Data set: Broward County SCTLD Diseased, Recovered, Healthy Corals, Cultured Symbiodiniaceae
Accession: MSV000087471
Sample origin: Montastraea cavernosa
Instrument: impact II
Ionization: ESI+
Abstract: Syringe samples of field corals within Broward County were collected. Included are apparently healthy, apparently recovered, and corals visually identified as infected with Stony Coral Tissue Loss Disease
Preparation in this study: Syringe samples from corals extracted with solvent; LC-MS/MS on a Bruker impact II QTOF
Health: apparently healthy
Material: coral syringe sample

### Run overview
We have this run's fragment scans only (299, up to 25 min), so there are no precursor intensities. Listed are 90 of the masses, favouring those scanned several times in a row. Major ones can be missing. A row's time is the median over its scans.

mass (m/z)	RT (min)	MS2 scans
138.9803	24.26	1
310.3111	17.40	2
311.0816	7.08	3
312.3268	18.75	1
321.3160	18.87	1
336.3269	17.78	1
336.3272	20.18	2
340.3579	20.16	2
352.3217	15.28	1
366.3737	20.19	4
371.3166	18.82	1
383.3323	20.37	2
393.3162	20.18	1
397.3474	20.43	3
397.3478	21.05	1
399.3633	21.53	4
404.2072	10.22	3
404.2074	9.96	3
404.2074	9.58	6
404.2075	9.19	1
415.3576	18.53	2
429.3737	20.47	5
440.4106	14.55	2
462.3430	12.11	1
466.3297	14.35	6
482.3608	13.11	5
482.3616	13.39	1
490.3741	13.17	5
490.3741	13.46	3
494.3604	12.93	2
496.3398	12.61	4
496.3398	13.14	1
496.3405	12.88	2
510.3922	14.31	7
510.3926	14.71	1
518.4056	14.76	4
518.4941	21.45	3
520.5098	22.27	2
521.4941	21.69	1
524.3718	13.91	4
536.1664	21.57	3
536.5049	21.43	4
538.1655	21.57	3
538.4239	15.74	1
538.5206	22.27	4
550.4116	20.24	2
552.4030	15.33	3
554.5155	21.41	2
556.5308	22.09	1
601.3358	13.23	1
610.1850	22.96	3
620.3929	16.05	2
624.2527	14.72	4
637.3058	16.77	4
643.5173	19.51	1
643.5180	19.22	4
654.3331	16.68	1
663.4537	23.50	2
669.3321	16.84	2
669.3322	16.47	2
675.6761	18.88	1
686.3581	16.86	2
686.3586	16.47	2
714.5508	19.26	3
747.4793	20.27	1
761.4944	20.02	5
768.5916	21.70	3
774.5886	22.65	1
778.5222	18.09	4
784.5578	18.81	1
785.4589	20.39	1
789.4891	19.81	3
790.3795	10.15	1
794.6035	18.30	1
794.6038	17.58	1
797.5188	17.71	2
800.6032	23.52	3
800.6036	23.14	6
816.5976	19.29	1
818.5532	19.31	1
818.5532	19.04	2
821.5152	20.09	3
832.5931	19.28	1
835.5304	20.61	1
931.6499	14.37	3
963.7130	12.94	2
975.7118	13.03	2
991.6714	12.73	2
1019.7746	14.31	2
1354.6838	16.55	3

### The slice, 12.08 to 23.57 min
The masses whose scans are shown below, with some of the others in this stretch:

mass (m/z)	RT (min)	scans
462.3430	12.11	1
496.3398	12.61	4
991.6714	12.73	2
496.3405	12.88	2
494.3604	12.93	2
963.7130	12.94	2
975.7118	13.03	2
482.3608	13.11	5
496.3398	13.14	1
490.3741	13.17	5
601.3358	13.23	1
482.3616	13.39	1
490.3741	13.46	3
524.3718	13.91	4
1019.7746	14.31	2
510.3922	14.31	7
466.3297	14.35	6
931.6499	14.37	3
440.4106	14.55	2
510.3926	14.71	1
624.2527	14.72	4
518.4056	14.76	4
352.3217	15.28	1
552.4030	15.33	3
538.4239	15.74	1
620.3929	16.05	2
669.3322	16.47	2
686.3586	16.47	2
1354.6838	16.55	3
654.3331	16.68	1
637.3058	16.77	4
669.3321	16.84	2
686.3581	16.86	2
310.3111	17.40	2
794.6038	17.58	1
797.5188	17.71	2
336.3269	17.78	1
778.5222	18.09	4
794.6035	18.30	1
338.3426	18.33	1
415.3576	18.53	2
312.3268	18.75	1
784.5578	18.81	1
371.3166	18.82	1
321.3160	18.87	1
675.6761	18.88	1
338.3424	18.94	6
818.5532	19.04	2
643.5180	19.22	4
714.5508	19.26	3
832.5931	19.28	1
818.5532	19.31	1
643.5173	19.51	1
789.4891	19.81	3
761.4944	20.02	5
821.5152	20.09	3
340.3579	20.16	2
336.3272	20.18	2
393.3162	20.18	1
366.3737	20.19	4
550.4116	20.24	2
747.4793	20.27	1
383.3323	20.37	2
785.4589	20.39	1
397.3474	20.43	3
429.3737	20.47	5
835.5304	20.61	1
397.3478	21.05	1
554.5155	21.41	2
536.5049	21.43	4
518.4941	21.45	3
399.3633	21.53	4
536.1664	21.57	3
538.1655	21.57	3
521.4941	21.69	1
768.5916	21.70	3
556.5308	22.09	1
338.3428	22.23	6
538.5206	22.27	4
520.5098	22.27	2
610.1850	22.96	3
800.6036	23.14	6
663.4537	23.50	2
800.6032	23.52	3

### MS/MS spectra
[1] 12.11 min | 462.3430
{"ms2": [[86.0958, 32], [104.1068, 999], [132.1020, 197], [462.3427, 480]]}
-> [M+H]+ of C24H47NO7; a weak lead is LDGCC 14:0, CCCCCCCCCCCCCC(=O)OCC(O)COC(OCC[N+](C)(C)C)C(=O)[O-] or something close to it. Estimated probability 0.63.
Annotated peaks:
- 462.3427 C24H48NO7+ (precursor)
- 132.1020 C6H14NO2+
- 104.1068 C5H14NO+

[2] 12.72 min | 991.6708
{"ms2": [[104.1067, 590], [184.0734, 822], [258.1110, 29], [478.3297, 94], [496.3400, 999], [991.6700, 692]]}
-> The ion is C48H101N2O14P2+. Estimated probability 0.99. Class: Glycerophospholipids.
Annotated peaks:
- 991.6700 C48H101N2O14P2+ (precursor)
- 184.0734 C5H15NO4P+
- 104.1067 C5H14NO+

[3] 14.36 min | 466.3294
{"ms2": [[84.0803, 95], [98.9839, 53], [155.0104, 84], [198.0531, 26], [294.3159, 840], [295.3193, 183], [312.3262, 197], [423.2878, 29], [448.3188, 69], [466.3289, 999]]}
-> The ion is C23H49NO6P+. Estimated probability 1.00.
Annotated peaks:
- 466.3289 C23H49NO6P+ (precursor)
- 448.3188 C23H47NO5P+ loss of H2O
- 312.3262 C20H42NO+
- 294.3159 C20H40N+
- 155.0104 C3H8O5P+
- 98.9839 H4O4P+
- 84.0803 C5H10N+

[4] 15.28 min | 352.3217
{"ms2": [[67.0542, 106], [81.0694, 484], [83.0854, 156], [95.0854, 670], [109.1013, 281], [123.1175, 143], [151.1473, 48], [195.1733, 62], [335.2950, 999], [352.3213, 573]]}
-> A weak lead: FA 22:3, C22H38O2, [M+NH4]+. Estimated probability 0.52.
Annotated peaks:
- 352.3213 C22H42NO2+ (precursor)
- 335.2950 C22H39O2+ loss of NH3
- 195.1733 C13H23O+
- 151.1473 C11H19+
- 123.1175 C9H15+
- 109.1013 C8H13+
- 95.0854 C7H11+
- 83.0854 C6H11+
- 81.0694 C6H9+
- 67.0542 C5H7+

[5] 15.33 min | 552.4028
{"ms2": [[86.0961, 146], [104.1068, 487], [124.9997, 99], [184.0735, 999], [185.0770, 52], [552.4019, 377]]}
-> Fragments are those of a lysophosphatidylcholine. Mass fits LPC 20:0, C28H58NO7P, as [M+H]+.
Annotated peaks:
- 552.4019 C28H59NO7P+ (precursor)
- 184.0735 C5H15NO4P+
- 124.9997 C2H6O4P+
- 104.1068 C5H14NO+
- 86.0961 C5H12N+

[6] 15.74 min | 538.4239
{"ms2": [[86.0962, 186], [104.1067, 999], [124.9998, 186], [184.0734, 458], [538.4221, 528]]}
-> C28H61NO6P+; most likely C28H60NO6P as [M+H]+. No structure assigned. Estimated probability 0.88.
Annotated peaks:
- 538.4221 C28H61NO6P+ (precursor)
- 184.0734 C5H15NO4P+
- 124.9998 C2H6O4P+
- 104.1067 C5H14NO+
- 86.0962 C5H12N+

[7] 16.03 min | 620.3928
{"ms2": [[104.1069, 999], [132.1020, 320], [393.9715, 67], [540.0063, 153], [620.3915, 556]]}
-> Tentative composition C31H59NO9P+. Estimated probability 0.74.
Annotated peaks:
- 620.3915 C31H59NO9P+ (precursor)
- 132.1020 C6H14NO2+
- 104.1069 C5H14NO+

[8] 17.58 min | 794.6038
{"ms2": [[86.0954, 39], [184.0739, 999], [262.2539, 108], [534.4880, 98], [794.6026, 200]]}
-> Tentative composition C46H85NO7P+. Estimated probability 0.64.
Annotated peaks:
- 794.6026 C46H85NO7P+ (precursor)
- 534.4880 C34H64NO3+
- 262.2539 C18H32N+
- 184.0739 C5H15NO4P+

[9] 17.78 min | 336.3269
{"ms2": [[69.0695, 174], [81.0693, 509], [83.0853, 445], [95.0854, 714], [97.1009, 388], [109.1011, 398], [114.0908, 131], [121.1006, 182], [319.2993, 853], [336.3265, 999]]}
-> The ion is C22H42NO+. Estimated probability 0.96.
Annotated peaks:
- 336.3265 C22H42NO+ (precursor)
- 319.2993 C22H39O+ loss of NH3
- 121.1006 C9H13+
- 114.0908 C6H12NO+
- 109.1011 C8H13+
- 97.1009 C7H13+
- 95.0854 C7H11+
- 83.0853 C6H11+
- 81.0693 C6H9+
- 69.0695 C5H9+

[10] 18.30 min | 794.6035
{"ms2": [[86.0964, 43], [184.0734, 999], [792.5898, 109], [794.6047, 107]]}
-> C46H85NO7P+; most likely C46H84NO7P as [M+H]+. No structure assigned. Estimated probability 0.78.
Annotated peaks:
- 794.6047 C46H85NO7P+ (precursor)
- 184.0734 C5H15NO4P+
- 86.0964 C5H12N+

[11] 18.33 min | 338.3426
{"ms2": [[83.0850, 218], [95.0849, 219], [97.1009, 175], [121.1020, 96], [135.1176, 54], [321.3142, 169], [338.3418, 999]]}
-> The ion is C22H44NO+. Estimated probability 1.00. Class: Fatty Acyls.
Annotated peaks:
- 338.3418 C22H44NO+ (precursor)
- 321.3142 C22H41O+ loss of NH3
- 135.1176 C10H15+
- 121.1020 C9H13+
- 97.1009 C7H13+
- 95.0849 C7H11+
- 83.0850 C6H11+

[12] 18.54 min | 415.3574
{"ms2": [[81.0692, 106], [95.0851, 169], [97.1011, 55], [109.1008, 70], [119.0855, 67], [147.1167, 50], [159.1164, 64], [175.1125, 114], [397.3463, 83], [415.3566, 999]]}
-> C28H47O2+; most likely C28H46O2 as [M+H]+. No structure assigned. Estimated probability 0.94. Class: Steroids and steroid derivatives.
Possible structures for C28H46O2 [M+H]+ (probability):
- CC(C)C(C)CCC(C)C1CCC2C3C(C=O)=C4CC(O)CCC4(C)C3CCC12C 0.15
- 7-Ketocampesterol, CC(C)C(C)CCC(C)C1CCC2C3C(=O)C=C4CC(O)CCC4(C)C3CCC12C 0.06
- CCC(CCCC1CCC2C3C(=O)C=C4CC(O)CCC4(C)C3CCC12C)C(C)C 0.05
- CC(C)CCCC(C)C1CCC2C3C(=O)C=C4C(C)(C)OCCC4(C)C3CCC12C 0.04
- not listed 0.70
Annotated peaks:
- 415.3566 C28H47O2+ (precursor)
- 397.3463 C28H45O+ loss of H2O
- 175.1125 C12H15O+
- 159.1164 C12H15+
- 147.1167 C11H15+
- 119.0855 C9H11+
- 109.1008 C8H13+
- 97.1011 C7H13+
- 95.0851 C7H11+
- 81.0692 C6H9+

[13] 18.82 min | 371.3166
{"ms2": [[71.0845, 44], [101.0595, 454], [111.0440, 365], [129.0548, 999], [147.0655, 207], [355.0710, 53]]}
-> Neutral formula C22H42O4 ([M+H]+); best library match Di(2-ethylhexyl) adipate, SMILES CCCCC(CC)COC(=O)CCCCC(=O)OCC(CC)CCCC. Regioisomers cannot be ruled out by MS2. Class: Lipids and lipid-like molecules > Fatty Acyls.
Annotated peaks:
- 147.0655 C6H11O4+
- 129.0548 C6H9O3+
- 111.0440 C6H7O2+
- 101.0595 C5H9O2+
- 71.0845 C5H11+

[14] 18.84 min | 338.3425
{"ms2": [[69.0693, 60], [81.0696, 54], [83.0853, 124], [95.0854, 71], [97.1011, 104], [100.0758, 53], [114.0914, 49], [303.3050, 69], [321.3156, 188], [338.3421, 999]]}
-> The ion is C22H44NO+. Estimated probability 1.00. Class: Fatty Acyls.
Annotated peaks:
- 338.3421 C22H44NO+ (precursor)
- 321.3156 C22H41O+ loss of NH3
- 303.3050 C22H39+ loss of H2O + NH3
- 114.0914 C6H12NO+
- 100.0758 C5H10NO+
- 97.1011 C7H13+
- 95.0854 C7H11+
- 83.0853 C6H11+
- 81.0696 C6H9+
- 69.0693 C5H9+

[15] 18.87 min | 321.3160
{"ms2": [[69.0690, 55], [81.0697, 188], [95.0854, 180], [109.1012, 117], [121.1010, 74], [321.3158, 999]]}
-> The ion is C22H41O+. Estimated probability 0.95.
Annotated peaks:
- 321.3158 C22H41O+ (precursor)
- 121.1010 C9H13+
- 109.1012 C8H13+
- 95.0854 C7H11+
- 81.0697 C6H9+
- 69.0690 C5H9+

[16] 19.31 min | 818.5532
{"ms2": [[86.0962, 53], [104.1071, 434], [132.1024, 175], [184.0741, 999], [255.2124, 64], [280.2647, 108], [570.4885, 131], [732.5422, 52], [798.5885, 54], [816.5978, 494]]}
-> Small ions: 132.1024 C6H14NO2+, 104.1071 C5H14NO+, 86.0962 C5H12N+. No confident formula. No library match.

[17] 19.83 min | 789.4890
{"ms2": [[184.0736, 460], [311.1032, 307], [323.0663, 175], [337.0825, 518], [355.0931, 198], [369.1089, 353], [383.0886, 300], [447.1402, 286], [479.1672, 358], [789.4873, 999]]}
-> No confident formula. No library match.

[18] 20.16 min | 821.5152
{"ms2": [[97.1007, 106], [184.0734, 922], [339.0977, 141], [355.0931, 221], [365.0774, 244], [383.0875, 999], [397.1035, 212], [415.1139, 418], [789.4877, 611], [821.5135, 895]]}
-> Mass differences fit CH4O to 789.4877. Small ions: 97.1007 C7H13+. No confident formula. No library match.

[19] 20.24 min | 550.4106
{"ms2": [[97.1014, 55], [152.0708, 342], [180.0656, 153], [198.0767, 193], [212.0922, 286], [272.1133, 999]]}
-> The ion is best explained as C32H56NO6+.
Annotated peaks:
- 272.1133 C12H18NO6+
- 212.0922 C10H14NO4+
- 198.0767 C9H12NO4+
- 180.0656 C9H10NO3+
- 152.0708 C8H10NO2+
- 97.1014 C7H13+

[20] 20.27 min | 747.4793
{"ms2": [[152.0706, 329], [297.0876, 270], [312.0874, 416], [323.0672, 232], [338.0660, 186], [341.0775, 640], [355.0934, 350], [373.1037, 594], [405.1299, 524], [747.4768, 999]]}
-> Small ions: 152.0706 C8H10NO2+. Formula candidates: C41H67N2O10+, score 0.23. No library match.

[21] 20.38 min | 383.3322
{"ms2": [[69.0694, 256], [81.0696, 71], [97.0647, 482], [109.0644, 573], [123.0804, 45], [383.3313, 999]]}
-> The ion is C27H43O+. Estimated probability 1.00. Class: Steroids and steroid derivatives.
Annotated peaks:
- 383.3313 C27H43O+ (precursor)
- 123.0804 C8H11O+
- 109.0644 C7H9O+
- 97.0647 C6H9O+
- 81.0696 C6H9+
- 69.0694 C5H9+

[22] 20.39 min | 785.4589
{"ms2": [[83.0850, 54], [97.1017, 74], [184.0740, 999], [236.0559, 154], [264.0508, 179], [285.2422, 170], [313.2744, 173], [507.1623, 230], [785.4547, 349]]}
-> Small ions: 97.1017 C7H13+, 83.0850 C6H11+. No confident formula. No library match.

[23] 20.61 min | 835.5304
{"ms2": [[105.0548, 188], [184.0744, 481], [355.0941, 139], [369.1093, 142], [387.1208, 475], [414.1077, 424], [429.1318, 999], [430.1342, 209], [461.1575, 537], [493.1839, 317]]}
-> Small ions: 105.0548 C4H9O3+. No confident formula. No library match.

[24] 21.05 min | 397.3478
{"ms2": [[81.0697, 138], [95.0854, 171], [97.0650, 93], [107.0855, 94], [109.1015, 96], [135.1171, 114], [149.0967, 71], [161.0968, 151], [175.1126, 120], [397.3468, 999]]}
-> C28H45O+; most likely C28H44O as [M+H]+. No structure assigned. Estimated probability 0.78. Class: Steroids and steroid derivatives.
Possible structures for C28H44O [M+H]+ (probability):
- CC1=CC2=CC(=O)CCC2(C)C2CCC3(C)C(C(C)CCCC(C)C)CCC3C12 0.08
- CC(C)C(C)CCC(C)C1CCC2C3C=CC4=CC(=O)CCC4(C)C3CCC12C (in silico) 0.06
- CCC(C)CCCC(C)C1CCC2C3C=CC4=CC(=O)CCC4(C)C3CCC12C 0.05
- not listed 0.81
Annotated peaks:
- 397.3468 C28H45O+ (precursor)
- 161.0968 C11H13O+
- 149.0967 C10H13O+
- 135.1171 C10H15+
- 109.1015 C8H13+
- 107.0855 C8H11+
- 97.0650 C6H9O+
- 95.0854 C7H11+
- 81.0697 C6H9+

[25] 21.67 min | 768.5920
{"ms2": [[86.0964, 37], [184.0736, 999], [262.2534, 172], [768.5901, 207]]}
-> The ion is C44H83NO7P+. Estimated probability 0.94. Class: Glycerophospholipids.
Annotated peaks:
- 768.5901 C44H83NO7P+ (precursor)
- 262.2534 C18H32N+
- 184.0736 C5H15NO4P+

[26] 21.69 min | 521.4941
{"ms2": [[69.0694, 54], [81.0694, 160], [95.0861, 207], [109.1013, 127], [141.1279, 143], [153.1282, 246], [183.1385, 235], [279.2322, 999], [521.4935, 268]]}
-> Formula candidates: C34H65O3+, score 0.89. Under C34H65O3+: fragment formulas: 279.2322 C18H31O2+, 183.1385 C11H19O2+, 153.1282 C10H17O+, 141.1279 C9H17O+, 109.1013 C8H13+, 95.0861 C7H11+, 81.0694 C6H9+, 69.0694 C5H9+. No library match.

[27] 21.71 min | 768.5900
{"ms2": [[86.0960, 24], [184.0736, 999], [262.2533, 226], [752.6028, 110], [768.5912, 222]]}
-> Probably PC O-36:4, C44H82NO7P, as [M+H]+. Estimated probability 0.84.
Annotated peaks:
- 768.5912 C44H83NO7P+ (precursor)
- 262.2533 C18H32N+
- 184.0736 C5H15NO4P+

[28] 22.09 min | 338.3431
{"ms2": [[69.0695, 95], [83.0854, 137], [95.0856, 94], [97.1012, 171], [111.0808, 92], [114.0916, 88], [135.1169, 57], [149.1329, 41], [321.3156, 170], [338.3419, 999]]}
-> C22H44NO+; most likely C22H43NO as [M+H]+. No structure assigned. Estimated probability 0.94.
Annotated peaks:
- 338.3419 C22H44NO+ (precursor)
- 321.3156 C22H41O+ loss of NH3
- 149.1329 C11H17+
- 135.1169 C10H15+
- 114.0916 C6H12NO+
- 111.0808 C7H11O+
- 97.1012 C7H13+
- 95.0856 C7H11+
- 83.0854 C6H11+
- 69.0695 C5H9+

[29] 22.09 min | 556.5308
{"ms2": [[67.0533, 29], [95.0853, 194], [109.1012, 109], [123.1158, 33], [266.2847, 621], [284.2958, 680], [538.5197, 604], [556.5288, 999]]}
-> Probably Cer 34:0;O3, C34H69NO4, as [M+H]+. Estimated probability 0.86.
Annotated peaks:
- 556.5288 C34H70NO4+ (precursor)
- 538.5197 C34H68NO3+ loss of H2O
- 284.2958 C18H38NO+
- 266.2847 C18H36N+
- 123.1158 C9H15+
- 109.1012 C8H13+
- 95.0853 C7H11+
- 67.0533 C5H7+

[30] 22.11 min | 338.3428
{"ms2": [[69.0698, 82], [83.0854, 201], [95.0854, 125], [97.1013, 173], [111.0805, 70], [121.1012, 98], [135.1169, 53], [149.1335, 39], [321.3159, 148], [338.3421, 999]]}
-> A weak lead: FA 22:1 amide, C22H43NO, [M+H]+. Estimated probability 0.54.
Annotated peaks:
- 338.3421 C22H44NO+ (precursor)
- 321.3159 C22H41O+ loss of NH3
- 135.1169 C10H15+
- 121.1012 C9H13+
- 111.0805 C7H11O+
- 97.1013 C7H13+
- 95.0854 C7H11+
- 83.0854 C6H11+
- 69.0698 C5H9+

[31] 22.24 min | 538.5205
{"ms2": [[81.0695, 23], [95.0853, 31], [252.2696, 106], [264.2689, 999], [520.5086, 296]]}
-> A weak lead: Cer 34:1;O2, C34H67NO3, [M+H]+. Estimated probability 0.65.
Annotated peaks:
- 520.5086 C34H66NO2+ loss of H2O
- 264.2689 C18H34N+

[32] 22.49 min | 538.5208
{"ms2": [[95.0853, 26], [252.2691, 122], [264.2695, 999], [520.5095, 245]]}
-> A weak lead: Cer 34:1;O2, C34H67NO3, [M+H]+. Estimated probability 0.65.
Annotated peaks:
- 520.5095 C34H66NO2+ loss of H2O
- 264.2695 C18H34N+
- 252.2691 C17H34N+

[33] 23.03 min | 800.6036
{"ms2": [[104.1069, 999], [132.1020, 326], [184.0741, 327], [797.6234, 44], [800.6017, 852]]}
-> Small ions: 132.1020 C6H14NO2+, 104.1069 C5H14NO+. No confident formula. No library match.

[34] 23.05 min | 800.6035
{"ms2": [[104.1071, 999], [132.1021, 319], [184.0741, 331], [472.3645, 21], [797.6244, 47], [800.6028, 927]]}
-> Small ions: 132.1021 C6H14NO2+, 104.1071 C5H14NO+. No confident formula. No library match.

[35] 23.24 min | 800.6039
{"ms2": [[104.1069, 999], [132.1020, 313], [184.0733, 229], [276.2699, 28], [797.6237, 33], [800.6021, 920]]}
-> Tentative composition C48H82NO8+.
Annotated peaks:
- 800.6021 C48H82NO8+ (precursor)
- 132.1020 C6H14NO2+
- 104.1069 C5H14NO+

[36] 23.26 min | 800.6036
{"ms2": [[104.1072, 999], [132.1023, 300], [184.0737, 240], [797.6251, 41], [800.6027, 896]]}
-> Tentative composition C48H82NO8+.
Annotated peaks:
- 800.6027 C48H82NO8+ (precursor)
- 132.1023 C6H14NO2+
- 104.1072 C5H14NO+

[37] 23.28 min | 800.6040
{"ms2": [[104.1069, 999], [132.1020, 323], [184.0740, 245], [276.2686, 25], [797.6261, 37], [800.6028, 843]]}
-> Tentative composition C48H82NO8+.
Annotated peaks:
- 800.6028 C48H82NO8+ (precursor)
- 132.1020 C6H14NO2+
- 104.1069 C5H14NO+

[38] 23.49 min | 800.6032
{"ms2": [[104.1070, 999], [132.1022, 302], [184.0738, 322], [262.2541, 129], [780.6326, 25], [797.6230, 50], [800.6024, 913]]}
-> Small ions: 132.1022 C6H14NO2+, 104.1070 C5H14NO+. No confident formula. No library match.

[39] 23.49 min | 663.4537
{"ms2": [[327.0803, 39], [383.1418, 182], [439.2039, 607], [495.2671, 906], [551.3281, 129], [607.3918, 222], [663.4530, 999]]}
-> Likely Tris(2,4-di-tert-butylphenyl)phosphate, CC(C)(C)c1ccc(OP(=O)(Oc2ccc(C(C)(C)C)cc2C(C)(C)C)Oc2ccc(C(C)(C)C)cc2C(C)(C)C)c(C(C)(C)C)c1 (C42H63O4P, [M+H]+). Estimated probability 0.77. Class: Organic phosphoric acids and derivatives.
Possible structures for C42H63O4P [M+H]+ (probability):
- Tris(2,4-di-tert-butylphenyl)phosphate, CC(C)(C)c1ccc(OP(=O)(Oc2ccc(C(C)(C)C)cc2C(C)(C)C)Oc2ccc(C(C)(C)C)cc2C(C)(C)C)c(C(C)(C)C)c1 0.77
- tris(3,5-ditert-butylphenyl) phosphate, CC(C)(C)c1cc(OP(=O)(Oc2cc(C(C)(C)C)cc(C(C)(C)C)c2)Oc2cc(C(C)(C)C)cc(C(C)(C)C)c2)cc(C(C)(C)C)c1 0.04
- not listed 0.19
Annotated peaks:
- 663.4530 C42H64O4P+ (precursor)
- 607.3918 C38H56O4P+ loss of C4H8
- 551.3281 C34H48O4P+
- 495.2671 C30H40O4P+
- 439.2039 C26H32O4P+
- 383.1418 C22H24O4P+

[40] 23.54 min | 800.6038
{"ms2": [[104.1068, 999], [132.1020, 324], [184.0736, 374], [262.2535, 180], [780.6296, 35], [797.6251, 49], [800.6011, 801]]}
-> Small ions: 132.1020 C6H14NO2+, 104.1068 C5H14NO+. No confident formula. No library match.

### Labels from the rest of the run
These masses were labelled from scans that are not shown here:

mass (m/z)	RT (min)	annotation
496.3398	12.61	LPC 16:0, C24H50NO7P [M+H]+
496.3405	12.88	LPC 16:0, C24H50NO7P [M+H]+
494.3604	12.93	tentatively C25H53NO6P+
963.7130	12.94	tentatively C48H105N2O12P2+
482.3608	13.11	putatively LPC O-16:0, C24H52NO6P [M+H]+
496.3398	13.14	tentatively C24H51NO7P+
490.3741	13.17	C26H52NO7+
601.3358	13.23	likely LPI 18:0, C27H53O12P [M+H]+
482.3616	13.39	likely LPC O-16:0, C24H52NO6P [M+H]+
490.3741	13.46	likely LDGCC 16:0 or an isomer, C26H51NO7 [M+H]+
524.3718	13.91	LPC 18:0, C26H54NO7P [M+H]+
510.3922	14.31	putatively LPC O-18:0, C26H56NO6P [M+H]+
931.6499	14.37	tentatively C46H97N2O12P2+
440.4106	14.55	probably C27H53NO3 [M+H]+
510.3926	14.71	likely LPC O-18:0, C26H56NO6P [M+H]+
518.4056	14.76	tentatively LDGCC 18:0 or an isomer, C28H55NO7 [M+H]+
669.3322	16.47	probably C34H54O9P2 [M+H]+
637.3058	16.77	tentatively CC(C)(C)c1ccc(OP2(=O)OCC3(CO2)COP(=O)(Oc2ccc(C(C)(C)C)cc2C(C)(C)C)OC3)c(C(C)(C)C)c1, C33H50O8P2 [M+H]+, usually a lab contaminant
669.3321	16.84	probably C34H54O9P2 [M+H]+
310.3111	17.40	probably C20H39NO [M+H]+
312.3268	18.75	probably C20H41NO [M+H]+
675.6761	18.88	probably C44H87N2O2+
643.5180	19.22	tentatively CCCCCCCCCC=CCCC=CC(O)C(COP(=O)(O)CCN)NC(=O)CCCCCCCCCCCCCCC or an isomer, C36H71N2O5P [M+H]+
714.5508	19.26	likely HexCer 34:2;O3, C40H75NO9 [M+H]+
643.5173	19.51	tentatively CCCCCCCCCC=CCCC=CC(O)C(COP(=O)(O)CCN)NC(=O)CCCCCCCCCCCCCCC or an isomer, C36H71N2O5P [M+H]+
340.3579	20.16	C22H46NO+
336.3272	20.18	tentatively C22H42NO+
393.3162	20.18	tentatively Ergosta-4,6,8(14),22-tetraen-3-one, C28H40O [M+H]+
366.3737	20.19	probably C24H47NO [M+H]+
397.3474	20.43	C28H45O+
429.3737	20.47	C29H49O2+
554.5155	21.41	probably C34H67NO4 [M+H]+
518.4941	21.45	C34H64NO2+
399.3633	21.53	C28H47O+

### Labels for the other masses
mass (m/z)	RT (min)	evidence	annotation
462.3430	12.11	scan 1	tentatively LDGCC 14:0 or an isomer, C24H47NO7 [M+H]+
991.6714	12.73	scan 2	C48H101N2O14P2+
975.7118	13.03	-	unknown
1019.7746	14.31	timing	probably [2M+H]+ of the molecule that gives 510.3922 (putatively LPC O-18:0)
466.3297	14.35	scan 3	C23H49NO6P+
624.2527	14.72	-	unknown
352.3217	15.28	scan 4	tentatively FA 22:3, C22H38O2 [M+NH4]+
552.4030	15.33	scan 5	LPC 20:0, C28H58NO7P [M+H]+
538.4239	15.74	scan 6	probably C28H60NO6P [M+H]+
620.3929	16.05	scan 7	tentatively C31H59NO9P+
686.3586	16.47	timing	probably [M+NH4]+ of the molecule that gives 669.3322 (C34H54O9P2)
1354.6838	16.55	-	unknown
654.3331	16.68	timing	probably [M+NH4]+ of the molecule that gives 637.3058 (C33H50O8P2), usually a lab contaminant
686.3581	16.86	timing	probably [M+NH4]+ of the molecule that gives 669.3321 (C34H54O9P2)
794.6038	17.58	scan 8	tentatively C46H85NO7P+
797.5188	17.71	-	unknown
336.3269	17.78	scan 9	C22H42NO+
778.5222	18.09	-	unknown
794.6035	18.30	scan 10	probably C46H84NO7P [M+H]+
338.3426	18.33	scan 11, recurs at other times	C22H44NO+ (perhaps background, or a peak's tail)
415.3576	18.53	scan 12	probably C28H46O2 [M+H]+
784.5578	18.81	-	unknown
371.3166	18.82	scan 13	putatively Di(2-ethylhexyl) adipate, C22H42O4 [M+H]+, usually a lab contaminant
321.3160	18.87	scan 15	C22H41O+
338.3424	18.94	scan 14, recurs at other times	C22H44NO+ (perhaps background, or a peak's tail)
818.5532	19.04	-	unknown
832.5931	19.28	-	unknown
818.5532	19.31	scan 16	unknown
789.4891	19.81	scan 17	unknown
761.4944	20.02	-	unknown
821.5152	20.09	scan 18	unknown
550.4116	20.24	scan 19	C32H56NO6+
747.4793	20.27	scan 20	unknown
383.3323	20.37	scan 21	C27H43O+
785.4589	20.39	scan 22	unknown
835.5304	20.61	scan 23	unknown
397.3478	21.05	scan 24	probably C28H44O [M+H]+
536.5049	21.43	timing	probably [M+H-H2O]+ of the molecule that gives 554.5155 (C34H67NO4)
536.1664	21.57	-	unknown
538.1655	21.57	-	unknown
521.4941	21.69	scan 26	unknown
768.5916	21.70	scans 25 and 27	likely PC O-36:4, C44H82NO7P [M+H]+
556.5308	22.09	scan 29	likely Cer 34:0;O3, C34H69NO4 [M+H]+
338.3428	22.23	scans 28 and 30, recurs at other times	tentatively FA 22:1 amide, C22H43NO [M+H]+, usually a lab contaminant (perhaps background, or a peak's tail)
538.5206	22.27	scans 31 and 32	tentatively Cer 34:1;O2, C34H67NO3 [M+H]+
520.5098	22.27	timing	probably [M+H-H2O]+ of the molecule that gives 538.5206 (tentatively Cer 34:1;O2)
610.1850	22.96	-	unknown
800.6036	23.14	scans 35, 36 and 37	tentatively C48H82NO8+
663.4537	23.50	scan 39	likely Tris(2,4-di-tert-butylphenyl)phosphate, C42H63O4P [M+H]+, usually a lab contaminant
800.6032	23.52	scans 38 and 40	unknown

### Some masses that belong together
- At 14.31 min, 2 masses probably come from one molecule, putatively LPC O-18:0 (C26H56NO6P): 510.3922 [M+H]+ and 1019.7746 [2M+H]+.
- At 16.47 min, 2 masses probably come from one molecule, C34H54O9P2: 669.3322 [M+H]+ and 686.3586 [M+NH4]+.
- At 16.77 min, 2 masses probably come from one molecule, tentatively CC(C)(C)c1ccc(OP2(=O)OCC3(CO2)COP(=O)(Oc2ccc(C(C)(C)C)cc2C(C)(C)C)OC3)c(C(C)(C)C)c1 (C33H50O8P2), usually a lab contaminant: 637.3058 [M+H]+ and 654.3331 [M+NH4]+.
- At 16.84 min, 2 masses probably come from one molecule, C34H54O9P2: 669.3321 [M+H]+ and 686.3581 [M+NH4]+.
- At 21.41 min, 2 masses probably come from one molecule, C34H67NO4: 554.5155 [M+H]+ and 536.5049 [M+H-H2O]+.
- At 22.27 min, 2 masses probably come from one molecule, tentatively Cer 34:1;O2 (C34H67NO3): 538.5206 [M+H]+ and 520.5098 [M+H-H2O]+.